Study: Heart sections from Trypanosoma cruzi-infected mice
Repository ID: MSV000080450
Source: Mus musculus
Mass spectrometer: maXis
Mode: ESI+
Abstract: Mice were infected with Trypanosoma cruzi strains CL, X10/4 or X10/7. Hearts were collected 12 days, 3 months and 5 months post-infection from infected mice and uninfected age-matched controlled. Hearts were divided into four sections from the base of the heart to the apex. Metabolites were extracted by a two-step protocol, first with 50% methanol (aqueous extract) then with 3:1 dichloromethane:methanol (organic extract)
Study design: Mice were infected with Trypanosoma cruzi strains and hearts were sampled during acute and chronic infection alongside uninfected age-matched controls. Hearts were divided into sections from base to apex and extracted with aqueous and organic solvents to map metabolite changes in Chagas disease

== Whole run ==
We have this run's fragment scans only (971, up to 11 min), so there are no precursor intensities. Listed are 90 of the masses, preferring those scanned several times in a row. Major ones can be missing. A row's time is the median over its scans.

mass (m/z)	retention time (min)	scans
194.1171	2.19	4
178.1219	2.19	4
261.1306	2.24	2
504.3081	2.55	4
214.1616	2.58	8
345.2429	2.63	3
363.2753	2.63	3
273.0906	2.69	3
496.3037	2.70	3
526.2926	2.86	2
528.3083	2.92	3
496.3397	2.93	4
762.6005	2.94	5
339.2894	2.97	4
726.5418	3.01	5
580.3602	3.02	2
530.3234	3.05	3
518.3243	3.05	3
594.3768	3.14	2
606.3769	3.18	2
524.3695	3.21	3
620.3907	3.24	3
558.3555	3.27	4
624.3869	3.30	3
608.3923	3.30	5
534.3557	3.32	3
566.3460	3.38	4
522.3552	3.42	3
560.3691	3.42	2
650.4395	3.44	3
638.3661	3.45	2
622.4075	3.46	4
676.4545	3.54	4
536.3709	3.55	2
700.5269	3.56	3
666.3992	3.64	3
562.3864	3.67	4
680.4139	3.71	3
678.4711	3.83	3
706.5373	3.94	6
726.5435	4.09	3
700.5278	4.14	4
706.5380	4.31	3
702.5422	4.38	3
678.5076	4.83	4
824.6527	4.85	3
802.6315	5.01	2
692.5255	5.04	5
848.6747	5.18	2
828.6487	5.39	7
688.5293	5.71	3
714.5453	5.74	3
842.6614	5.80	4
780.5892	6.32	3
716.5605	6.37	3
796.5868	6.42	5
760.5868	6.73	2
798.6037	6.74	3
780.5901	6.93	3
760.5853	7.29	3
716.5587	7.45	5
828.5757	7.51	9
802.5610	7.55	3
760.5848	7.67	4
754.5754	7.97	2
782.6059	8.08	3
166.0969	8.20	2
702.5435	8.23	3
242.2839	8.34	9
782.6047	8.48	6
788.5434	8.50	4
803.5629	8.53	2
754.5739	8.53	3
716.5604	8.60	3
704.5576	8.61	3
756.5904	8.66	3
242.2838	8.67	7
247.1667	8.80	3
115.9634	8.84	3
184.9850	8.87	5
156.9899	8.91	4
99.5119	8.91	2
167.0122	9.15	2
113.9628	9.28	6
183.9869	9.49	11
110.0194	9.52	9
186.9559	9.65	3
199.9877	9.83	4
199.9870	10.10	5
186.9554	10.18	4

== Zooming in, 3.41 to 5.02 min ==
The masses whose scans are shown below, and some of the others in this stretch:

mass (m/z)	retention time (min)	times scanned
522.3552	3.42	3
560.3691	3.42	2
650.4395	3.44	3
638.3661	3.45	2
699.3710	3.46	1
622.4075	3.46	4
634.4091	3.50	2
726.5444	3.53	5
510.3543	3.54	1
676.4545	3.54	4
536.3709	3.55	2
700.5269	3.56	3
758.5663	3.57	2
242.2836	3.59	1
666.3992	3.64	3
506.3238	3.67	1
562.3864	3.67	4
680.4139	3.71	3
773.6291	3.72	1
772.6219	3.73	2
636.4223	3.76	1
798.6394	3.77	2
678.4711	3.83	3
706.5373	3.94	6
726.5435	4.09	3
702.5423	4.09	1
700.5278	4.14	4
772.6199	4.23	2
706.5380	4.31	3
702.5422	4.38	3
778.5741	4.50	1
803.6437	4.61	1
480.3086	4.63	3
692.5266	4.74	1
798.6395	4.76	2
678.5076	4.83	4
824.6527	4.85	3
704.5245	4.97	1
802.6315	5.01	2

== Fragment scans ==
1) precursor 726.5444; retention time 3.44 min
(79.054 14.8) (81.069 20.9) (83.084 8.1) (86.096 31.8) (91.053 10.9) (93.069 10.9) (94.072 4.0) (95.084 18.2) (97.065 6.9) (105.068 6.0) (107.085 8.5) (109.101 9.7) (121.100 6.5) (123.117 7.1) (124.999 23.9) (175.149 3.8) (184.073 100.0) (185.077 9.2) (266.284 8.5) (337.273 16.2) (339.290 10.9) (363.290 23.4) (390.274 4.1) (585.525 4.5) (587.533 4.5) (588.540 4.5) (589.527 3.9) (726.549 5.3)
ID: Tentative composition C41H77NO7P+. Estimated probability 0.75.
Peak formulas, by exact mass:
79.054 C6H7+
81.069 C6H9+
83.084 C6H11+
86.096 C5H12N+
91.053 C7H7+
93.069 C7H9+
95.084 C7H11+
97.065 C6H9O+
105.068 C8H9+
107.085 C8H11+
109.101 C8H13+
121.100 C9H13+
123.117 C9H15+
266.284 C18H36N+
337.273 C21H37O3+
339.290 C24H37N+•
587.533 C39H71O3+

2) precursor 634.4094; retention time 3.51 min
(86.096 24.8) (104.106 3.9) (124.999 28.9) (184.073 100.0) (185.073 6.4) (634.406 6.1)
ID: A weak lead: PC 24:2;O, C32H60NO9P, [M+H]+. Estimated probability 0.96.
Peak formulas, by exact mass:
86.096 C5H12N+

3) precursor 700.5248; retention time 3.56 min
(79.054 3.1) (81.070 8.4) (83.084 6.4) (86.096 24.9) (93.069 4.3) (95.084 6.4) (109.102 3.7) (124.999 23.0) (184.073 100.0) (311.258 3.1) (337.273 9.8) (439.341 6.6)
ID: The ion is best explained as C39H75NO7P+.
Peak formulas, by exact mass:
81.070 C6H9+
83.084 C6H11+
86.096 C5H12N+
93.069 C7H9+
95.084 C7H11+
337.273 C21H37O3+

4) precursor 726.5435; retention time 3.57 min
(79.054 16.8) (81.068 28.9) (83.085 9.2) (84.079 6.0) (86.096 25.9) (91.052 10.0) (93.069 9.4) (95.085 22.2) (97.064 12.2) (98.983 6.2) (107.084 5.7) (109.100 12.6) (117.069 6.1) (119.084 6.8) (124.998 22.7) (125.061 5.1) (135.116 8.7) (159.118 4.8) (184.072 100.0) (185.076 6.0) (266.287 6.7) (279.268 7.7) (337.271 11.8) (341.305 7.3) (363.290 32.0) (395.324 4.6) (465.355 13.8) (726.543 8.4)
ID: Tentative composition C41H77NO7P+.
Peak formulas, by exact mass:
79.054 C6H7+
83.085 C6H11+
84.079 C5H10N+
86.096 C5H12N+
93.069 C7H9+
95.085 C7H11+
97.064 C6H9O+
98.983 H4O4P+
107.084 C8H11+
109.100 C8H13+
117.069 C9H9+
119.084 C9H11+
135.116 C10H15+
337.271 C21H37O3+
395.324 C21H48O4P+
726.543 precursor

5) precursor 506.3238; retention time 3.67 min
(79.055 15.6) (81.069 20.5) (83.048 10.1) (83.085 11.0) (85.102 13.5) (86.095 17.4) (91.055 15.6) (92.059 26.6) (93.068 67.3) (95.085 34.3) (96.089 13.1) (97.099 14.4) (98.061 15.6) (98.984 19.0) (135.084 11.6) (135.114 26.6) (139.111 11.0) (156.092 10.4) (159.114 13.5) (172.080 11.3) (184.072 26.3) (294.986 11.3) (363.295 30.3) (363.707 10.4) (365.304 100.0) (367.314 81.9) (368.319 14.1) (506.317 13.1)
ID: Tentative composition C25H49NO7P+. Estimated probability 0.58.
Peak formulas, by exact mass:
81.069 C6H9+
83.048 C5H7O+
83.085 C6H11+
86.095 C5H12N+
91.055 C7H7+
93.068 C7H9+
95.085 C7H11+
98.984 H4O4P+
139.111 C9H15O+
365.304 C23H41O3+
506.317 precursor

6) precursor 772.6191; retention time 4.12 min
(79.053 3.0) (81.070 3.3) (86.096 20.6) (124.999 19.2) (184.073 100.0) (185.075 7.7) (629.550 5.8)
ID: ether phosphatidylcholine; PC O-36:2; C44H86NO7P; [M+H]+.
Peak formulas, by exact mass:
86.096 C5H12N+
629.550 C41H73O4+

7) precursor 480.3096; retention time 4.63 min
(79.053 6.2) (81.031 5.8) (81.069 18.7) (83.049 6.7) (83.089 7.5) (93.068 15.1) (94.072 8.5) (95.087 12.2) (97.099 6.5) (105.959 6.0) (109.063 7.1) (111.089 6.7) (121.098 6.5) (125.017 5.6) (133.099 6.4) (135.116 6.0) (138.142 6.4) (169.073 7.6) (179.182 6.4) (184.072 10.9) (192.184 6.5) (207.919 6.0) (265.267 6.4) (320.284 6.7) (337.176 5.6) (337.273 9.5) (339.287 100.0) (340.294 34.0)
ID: Composition C23H47NO7P+; not identified further. Estimated probability 0.96.
Peak formulas, by exact mass:
79.053 C6H7+
81.069 C6H9+
83.049 C5H7O+
93.068 C7H9+
97.099 C7H13+
135.116 C10H15+
337.176 C15H30O6P+
337.273 C21H37O3+
339.287 C21H39O3+

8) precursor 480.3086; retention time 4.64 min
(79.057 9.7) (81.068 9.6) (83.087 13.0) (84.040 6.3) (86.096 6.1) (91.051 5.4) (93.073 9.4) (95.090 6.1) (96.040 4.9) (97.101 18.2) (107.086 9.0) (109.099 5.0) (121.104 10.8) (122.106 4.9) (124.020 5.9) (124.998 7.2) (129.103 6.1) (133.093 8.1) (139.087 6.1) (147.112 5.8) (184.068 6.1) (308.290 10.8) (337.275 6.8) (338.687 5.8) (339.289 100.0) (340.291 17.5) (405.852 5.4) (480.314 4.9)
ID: Composition C23H47NO7P+; not identified further. Estimated probability 0.99. Likely class: Glycerophospholipids.
Peak formulas, by exact mass:
86.096 C5H12N+
97.101 C7H13+
107.086 C8H11+
339.289 C21H39O3+

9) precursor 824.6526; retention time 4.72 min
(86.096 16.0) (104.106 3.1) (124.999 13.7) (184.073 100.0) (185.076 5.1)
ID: Level 3: PC O-40:4 | C48H90NO7P | [M+H]+.
Peak formulas, by exact mass:
86.096 C5H12N+

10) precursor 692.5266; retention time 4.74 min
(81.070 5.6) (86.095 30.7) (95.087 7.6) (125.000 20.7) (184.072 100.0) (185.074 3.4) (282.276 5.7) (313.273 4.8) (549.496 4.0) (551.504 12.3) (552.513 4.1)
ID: Composition C37H75NO8P+; not identified further. Estimated probability 1.00.
Peak formulas, by exact mass:
81.070 C6H9+
86.095 C5H12N+
282.276 C18H36NO+
313.273 C19H37O3+
551.504 C35H67O4+

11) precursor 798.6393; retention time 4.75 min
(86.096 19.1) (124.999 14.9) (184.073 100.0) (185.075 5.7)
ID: Lipid: PC O-38:3 (C46H88NO7P, [M+H]+). Sum composition; the individual chains are not resolved.
Peak formulas, by exact mass:
86.096 C5H12N+

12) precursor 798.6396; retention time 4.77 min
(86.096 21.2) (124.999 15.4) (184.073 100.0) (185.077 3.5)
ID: [M+H]+ of PC O-38:3, C46H88NO7P (rule-based lipid annotation).
Peak formulas, by exact mass:
86.096 C5H12N+

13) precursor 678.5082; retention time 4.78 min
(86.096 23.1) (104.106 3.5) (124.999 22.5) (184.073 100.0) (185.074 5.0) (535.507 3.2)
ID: Fragments are those of a phosphatidylcholine. Mass fits PC 28:0, C36H72NO8P, as [M+H]+.
Peak formulas, by exact mass:
86.096 C5H12N+

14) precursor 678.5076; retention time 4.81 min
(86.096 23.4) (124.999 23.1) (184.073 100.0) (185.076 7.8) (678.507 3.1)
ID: phosphatidylcholine; PC 28:0; C36H72NO8P; [M+H]+.
Peak formulas, by exact mass:
86.096 C5H12N+
678.507 precursor

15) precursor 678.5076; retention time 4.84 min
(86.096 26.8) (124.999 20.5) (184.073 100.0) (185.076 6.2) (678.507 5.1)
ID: Fragments are those of a phosphatidylcholine. Mass fits PC 28:0, C36H72NO8P, as [M+H]+. Sum composition; the individual chains are not resolved.
Peak formulas, by exact mass:
86.096 C5H12N+
678.507 precursor

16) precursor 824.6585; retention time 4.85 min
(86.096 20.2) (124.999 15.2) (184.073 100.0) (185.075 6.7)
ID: Ion C48H91NO7P+, likely [M+H]+ of C48H90NO7P; structure open. Estimated probability 0.95. Likely class: Glycerophospholipids.
Peak formulas, by exact mass:
86.096 C5H12N+

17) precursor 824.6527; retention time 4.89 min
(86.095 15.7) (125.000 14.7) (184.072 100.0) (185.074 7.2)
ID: ether phosphatidylcholine; PC O-40:4; C48H90NO7P; [M+H]+. Sum composition; the individual chains are not resolved.
Peak formulas, by exact mass:
86.095 C5H12N+

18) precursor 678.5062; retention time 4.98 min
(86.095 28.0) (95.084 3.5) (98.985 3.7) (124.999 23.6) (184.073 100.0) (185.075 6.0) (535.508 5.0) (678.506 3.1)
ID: Level 3: PC 28:0 | C36H72NO8P | [M+H]+. Only the total of carbons and double bonds is known.
Peak formulas, by exact mass:
86.095 C5H12N+
535.508 C35H67O3+
678.506 precursor

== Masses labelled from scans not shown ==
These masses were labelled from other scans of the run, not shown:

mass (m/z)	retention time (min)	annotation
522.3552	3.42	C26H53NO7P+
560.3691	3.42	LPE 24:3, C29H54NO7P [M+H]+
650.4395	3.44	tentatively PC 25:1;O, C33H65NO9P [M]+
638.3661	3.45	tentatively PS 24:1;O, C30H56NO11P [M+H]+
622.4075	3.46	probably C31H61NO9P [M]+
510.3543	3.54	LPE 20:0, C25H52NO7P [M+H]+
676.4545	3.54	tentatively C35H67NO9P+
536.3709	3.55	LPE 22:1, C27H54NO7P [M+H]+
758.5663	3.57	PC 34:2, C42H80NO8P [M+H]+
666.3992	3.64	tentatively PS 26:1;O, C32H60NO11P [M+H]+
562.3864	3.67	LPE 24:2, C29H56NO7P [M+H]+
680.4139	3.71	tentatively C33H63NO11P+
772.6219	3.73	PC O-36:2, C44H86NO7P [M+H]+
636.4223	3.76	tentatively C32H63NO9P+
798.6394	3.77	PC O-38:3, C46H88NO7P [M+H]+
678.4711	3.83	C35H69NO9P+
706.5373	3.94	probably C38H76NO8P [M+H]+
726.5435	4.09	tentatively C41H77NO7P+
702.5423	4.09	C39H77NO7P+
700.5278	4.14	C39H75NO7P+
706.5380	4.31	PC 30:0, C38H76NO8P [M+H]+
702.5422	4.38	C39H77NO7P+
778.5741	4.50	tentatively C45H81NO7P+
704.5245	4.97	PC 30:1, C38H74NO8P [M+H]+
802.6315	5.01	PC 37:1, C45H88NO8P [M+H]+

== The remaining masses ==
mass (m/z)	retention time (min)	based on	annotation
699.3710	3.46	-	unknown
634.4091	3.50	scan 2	tentatively PC 24:2;O, C32H60NO9P [M+H]+
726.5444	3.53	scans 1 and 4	tentatively C41H77NO7P+
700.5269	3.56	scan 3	C39H75NO7P+
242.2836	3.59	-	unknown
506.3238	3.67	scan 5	tentatively C25H49NO7P+
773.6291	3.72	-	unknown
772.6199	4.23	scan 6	PC O-36:2, C44H86NO7P [M+H]+
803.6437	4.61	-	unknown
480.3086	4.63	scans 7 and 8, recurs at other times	C23H47NO7P+ (perhaps background, or a peak's tail)
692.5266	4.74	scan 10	C37H75NO8P+
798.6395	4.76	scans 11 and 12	PC O-38:3, C46H88NO7P [M+H]+
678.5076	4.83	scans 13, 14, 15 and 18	PC 28:0, C36H72NO8P [M+H]+
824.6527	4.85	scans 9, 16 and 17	PC O-40:4, C48H90NO7P [M+H]+